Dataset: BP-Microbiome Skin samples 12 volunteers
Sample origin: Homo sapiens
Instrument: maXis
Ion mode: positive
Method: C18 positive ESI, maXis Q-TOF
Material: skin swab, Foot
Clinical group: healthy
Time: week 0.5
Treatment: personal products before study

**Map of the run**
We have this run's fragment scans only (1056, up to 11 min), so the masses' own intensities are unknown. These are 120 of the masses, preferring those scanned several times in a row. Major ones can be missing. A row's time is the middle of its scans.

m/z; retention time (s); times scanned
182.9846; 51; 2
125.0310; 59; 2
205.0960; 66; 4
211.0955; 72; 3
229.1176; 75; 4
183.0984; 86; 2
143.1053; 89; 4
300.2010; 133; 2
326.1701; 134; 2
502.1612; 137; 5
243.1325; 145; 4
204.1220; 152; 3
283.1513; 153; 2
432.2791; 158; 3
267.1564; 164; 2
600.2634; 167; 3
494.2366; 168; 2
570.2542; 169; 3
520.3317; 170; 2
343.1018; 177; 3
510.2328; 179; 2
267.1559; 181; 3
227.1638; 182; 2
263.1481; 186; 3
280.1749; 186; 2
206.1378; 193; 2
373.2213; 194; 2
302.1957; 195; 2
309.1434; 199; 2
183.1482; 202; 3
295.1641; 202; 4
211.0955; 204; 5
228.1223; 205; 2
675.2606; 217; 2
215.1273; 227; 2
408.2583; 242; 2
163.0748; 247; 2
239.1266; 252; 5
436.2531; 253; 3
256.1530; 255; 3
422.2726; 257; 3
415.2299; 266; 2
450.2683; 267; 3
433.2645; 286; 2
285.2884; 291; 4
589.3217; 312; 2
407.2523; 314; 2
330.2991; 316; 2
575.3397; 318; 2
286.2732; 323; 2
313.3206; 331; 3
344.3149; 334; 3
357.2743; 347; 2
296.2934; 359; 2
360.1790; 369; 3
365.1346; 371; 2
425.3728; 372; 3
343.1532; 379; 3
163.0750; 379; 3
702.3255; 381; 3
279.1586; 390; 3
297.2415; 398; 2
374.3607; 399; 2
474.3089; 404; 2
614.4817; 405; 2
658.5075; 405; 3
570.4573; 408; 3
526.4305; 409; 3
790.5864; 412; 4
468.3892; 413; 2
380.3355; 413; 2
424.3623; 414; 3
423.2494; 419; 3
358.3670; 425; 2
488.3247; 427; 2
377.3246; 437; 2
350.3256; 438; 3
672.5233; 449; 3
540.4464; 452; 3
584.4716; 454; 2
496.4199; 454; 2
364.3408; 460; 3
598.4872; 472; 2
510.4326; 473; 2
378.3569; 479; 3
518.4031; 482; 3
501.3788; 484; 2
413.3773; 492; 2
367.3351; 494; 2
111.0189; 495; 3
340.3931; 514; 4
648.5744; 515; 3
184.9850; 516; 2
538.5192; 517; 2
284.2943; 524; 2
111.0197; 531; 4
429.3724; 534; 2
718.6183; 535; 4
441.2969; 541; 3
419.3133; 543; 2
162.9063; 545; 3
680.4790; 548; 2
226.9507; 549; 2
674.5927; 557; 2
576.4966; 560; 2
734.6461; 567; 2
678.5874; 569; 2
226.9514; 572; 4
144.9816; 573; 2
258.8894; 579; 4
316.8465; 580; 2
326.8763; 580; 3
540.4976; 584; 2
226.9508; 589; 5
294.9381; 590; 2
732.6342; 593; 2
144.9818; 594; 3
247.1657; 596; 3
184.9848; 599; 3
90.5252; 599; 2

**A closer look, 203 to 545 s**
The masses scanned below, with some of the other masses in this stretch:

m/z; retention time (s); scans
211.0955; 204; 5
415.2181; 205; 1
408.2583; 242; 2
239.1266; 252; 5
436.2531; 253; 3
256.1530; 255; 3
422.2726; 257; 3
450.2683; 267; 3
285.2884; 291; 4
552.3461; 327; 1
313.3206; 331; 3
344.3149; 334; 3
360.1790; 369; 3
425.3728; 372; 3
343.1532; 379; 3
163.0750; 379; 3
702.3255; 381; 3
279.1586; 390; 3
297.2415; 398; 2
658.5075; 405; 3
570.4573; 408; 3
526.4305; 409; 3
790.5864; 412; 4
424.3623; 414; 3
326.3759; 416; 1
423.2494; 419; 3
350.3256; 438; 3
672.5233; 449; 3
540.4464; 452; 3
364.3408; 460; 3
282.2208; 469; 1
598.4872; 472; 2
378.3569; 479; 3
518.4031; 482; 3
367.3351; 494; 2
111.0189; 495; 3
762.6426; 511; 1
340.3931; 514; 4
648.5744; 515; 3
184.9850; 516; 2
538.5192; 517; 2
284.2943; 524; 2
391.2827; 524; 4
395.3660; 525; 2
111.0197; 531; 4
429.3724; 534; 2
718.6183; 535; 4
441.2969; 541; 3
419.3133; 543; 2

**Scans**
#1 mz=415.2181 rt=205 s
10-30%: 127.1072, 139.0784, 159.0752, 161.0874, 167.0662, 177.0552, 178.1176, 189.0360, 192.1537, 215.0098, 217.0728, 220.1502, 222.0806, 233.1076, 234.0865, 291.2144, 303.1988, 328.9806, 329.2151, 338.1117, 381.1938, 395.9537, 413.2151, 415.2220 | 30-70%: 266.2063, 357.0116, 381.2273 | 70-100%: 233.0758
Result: Mass differences fit H2S to 381.2273, C3H2O3 to 329.2151. Formula: undetermined. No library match.

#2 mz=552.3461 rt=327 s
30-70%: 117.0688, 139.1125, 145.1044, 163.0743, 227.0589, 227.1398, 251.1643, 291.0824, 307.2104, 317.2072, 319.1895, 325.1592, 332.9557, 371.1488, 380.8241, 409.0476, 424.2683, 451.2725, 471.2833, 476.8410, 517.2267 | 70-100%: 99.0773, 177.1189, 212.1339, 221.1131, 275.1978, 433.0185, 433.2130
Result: Fragments with one fitting formula: 139.1125 C9H15O+. Formula: undetermined. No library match.

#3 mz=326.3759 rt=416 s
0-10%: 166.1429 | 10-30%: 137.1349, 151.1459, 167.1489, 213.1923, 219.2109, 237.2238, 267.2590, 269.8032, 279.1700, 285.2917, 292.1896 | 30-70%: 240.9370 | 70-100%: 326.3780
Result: Ion formula probably C22H48N+. This scan alone may not settle the call. Some main peaks are unassigned, so the spectrum may be mixed.

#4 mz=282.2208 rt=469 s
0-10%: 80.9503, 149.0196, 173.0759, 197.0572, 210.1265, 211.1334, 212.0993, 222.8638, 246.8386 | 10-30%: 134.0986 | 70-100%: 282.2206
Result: Ion formula probably C20H28N+.

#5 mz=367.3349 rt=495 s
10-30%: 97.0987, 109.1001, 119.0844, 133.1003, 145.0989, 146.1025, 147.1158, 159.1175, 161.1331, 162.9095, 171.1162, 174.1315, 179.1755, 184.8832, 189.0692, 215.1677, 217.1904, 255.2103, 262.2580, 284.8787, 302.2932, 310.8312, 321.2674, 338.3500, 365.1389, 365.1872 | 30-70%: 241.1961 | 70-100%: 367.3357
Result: Ion formula probably C27H43+. This scan alone may not settle the call.

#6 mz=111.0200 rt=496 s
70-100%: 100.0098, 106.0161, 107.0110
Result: Ion formula probably C2H8O3P+. This scan alone may not settle the call. Some main peaks are unassigned, so the spectrum may be mixed.

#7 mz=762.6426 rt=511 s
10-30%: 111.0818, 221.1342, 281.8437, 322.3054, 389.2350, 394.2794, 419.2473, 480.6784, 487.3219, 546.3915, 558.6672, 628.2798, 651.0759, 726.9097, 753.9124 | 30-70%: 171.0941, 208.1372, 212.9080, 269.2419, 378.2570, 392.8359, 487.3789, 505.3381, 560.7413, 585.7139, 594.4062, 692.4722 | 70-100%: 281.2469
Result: Fragments with one fitting formula: 111.0818 C7H11O+. Formula: undetermined. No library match.

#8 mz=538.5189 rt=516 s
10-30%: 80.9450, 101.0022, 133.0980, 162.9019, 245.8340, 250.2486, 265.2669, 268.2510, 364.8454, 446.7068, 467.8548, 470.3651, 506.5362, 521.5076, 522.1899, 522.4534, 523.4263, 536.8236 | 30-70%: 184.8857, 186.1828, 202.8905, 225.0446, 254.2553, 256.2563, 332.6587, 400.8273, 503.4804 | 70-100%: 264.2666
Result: A weak lead: Cer 34:0;O3, C34H69NO4, [M+H-H2O]+. Some main peaks are unassigned, so the spectrum may be mixed.

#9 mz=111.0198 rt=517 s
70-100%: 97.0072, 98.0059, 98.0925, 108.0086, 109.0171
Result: Ion formula probably C2H8O3P+. This scan alone may not settle the call. Some main peaks are unassigned, so the spectrum may be mixed.

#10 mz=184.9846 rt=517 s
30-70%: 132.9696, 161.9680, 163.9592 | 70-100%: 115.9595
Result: Likely inorganic or metal-containing ion. This scan alone may not settle the call.

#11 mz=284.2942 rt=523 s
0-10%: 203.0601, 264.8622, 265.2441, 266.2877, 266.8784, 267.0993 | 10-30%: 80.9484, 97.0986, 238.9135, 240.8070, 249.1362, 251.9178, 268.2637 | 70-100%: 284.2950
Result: Ion formula probably C18H38NO+.

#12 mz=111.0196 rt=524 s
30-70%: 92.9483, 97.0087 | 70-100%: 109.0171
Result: Ion formula probably C2H8O3P+. This scan alone may not settle the call. Some main peaks are unassigned, so the spectrum may be mixed.

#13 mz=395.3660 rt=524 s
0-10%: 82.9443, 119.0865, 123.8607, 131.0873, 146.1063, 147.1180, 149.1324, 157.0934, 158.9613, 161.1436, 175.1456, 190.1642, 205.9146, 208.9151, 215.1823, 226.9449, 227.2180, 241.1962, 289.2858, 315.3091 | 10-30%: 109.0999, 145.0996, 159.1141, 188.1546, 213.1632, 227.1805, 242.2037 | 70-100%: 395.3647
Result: Ion formula probably C29H47+. This scan alone may not settle the call.

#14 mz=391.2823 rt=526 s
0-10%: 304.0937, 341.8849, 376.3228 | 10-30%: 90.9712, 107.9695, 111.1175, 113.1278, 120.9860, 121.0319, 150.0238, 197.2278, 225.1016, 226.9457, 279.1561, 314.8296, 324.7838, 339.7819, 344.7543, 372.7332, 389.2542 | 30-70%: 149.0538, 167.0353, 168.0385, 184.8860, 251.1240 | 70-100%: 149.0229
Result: Ion formula probably C24H39O4+. Some main peaks are unassigned, so the spectrum may be mixed.

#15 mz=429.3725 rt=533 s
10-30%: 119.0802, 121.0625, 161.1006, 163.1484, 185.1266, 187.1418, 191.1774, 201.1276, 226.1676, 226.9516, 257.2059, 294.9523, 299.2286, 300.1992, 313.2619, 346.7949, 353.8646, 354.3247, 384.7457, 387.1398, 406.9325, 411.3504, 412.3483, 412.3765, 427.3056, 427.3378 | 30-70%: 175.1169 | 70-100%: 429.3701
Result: Ion formula probably C29H49O2+. This scan alone may not settle the call. Some main peaks are unassigned, so the spectrum may be mixed.

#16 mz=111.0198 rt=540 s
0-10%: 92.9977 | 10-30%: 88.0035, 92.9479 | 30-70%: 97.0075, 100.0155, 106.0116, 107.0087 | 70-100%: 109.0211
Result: Ion formula probably C2H8O3P+. This scan alone may not settle the call. Some main peaks are unassigned, so the spectrum may be mixed.

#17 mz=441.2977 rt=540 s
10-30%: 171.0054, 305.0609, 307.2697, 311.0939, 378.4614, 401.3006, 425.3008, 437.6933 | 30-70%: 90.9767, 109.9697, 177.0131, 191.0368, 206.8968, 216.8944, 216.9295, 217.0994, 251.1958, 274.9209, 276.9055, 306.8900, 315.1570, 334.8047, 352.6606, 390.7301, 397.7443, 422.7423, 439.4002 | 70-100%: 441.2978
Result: Ion formula probably C26H42NaO4+. This ion alone may not settle the call. Some main peaks are unassigned, so the spectrum may be mixed.

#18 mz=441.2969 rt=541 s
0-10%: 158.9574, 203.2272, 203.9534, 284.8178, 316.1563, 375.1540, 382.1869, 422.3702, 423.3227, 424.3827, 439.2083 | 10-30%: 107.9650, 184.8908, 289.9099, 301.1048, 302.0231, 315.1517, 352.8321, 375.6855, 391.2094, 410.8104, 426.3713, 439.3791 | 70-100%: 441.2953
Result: Ion formula probably C26H42NaO4+. This ion alone may not settle the call. Some main peaks are unassigned, so the spectrum may be mixed.

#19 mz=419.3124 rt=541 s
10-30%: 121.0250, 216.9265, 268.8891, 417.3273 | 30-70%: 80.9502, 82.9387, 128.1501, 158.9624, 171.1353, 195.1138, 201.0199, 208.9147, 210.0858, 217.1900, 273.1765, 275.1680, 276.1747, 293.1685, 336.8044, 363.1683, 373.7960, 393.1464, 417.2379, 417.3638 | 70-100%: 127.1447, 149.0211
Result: Ion formula probably C26H43O4+. This scan alone may not settle the call. Some main peaks are unassigned, so the spectrum may be mixed.

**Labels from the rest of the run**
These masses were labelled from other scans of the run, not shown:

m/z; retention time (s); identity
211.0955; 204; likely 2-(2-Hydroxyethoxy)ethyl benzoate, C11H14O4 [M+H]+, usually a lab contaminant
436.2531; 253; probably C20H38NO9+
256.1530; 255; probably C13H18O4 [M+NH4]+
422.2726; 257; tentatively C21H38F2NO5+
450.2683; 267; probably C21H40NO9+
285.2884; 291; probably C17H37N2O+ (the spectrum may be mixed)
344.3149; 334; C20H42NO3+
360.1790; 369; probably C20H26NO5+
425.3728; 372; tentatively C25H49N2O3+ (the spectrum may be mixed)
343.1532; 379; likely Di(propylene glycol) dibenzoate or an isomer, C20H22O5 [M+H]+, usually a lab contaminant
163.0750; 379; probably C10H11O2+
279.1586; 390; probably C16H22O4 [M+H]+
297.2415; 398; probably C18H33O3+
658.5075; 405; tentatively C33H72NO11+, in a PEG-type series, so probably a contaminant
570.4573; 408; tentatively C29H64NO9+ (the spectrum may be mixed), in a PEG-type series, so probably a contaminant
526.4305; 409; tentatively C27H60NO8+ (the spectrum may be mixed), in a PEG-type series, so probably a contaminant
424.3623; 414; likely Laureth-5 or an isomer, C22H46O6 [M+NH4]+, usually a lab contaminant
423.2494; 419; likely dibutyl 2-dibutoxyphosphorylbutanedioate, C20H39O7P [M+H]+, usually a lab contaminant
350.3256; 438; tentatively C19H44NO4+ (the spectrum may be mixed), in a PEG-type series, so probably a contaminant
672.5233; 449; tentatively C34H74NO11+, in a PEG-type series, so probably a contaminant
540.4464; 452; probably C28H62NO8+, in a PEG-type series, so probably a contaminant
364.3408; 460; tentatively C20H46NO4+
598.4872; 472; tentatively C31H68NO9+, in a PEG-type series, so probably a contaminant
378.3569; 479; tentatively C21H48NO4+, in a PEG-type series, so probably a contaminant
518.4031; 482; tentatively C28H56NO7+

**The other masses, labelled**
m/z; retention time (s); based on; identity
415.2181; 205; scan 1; no label
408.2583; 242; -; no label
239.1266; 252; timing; probably [M+H]+ of the molecule that gives 256.1530 (C13H18O4)
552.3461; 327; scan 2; no label
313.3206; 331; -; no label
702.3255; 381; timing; probably [2M+NH4]+ of the molecule that gives 343.1532 (likely Di(propylene glycol) dibenzoate or an isomer), usually a lab contaminant
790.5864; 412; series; probably an ethoxylated polymer, one of a series 44.026 Da apart in neutral mass
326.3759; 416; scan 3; tentatively C22H48N+ (the spectrum may be mixed)
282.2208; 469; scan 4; tentatively C20H28N+
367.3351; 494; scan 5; tentatively C27H43+
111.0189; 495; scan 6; tentatively C2H8O3P+ (the spectrum may be mixed)
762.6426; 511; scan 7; no label
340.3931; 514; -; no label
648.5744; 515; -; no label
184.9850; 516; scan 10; probably an inorganic or metal-containing ion
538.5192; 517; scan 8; tentatively Cer 34:0;O3, C34H69NO4 [M+H-H2O]+ (the spectrum may be mixed)
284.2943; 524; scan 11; tentatively C18H38NO+
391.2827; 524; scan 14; tentatively C24H39O4+ (the spectrum may be mixed)
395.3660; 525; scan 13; tentatively C29H47+
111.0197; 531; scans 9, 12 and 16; tentatively C2H8O3P+ (the spectrum may be mixed)
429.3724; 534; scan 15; tentatively C29H49O2+ (the spectrum may be mixed)
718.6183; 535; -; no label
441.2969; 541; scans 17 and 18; tentatively C26H42NaO4+ (the spectrum may be mixed)
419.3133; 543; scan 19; tentatively C26H43O4+ (the spectrum may be mixed)

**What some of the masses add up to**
- At 255 s, 2 masses probably come from one molecule, C13H18O4: 256.1530 [M+NH4]+ and 239.1266 [M+H]+.
- At 379 s, 2 masses probably come from one molecule, likely Di(propylene glycol) dibenzoate or an isomer (C20H22O5), usually a lab contaminant: 343.1532 [M+H]+ and 702.3255 [2M+NH4]+.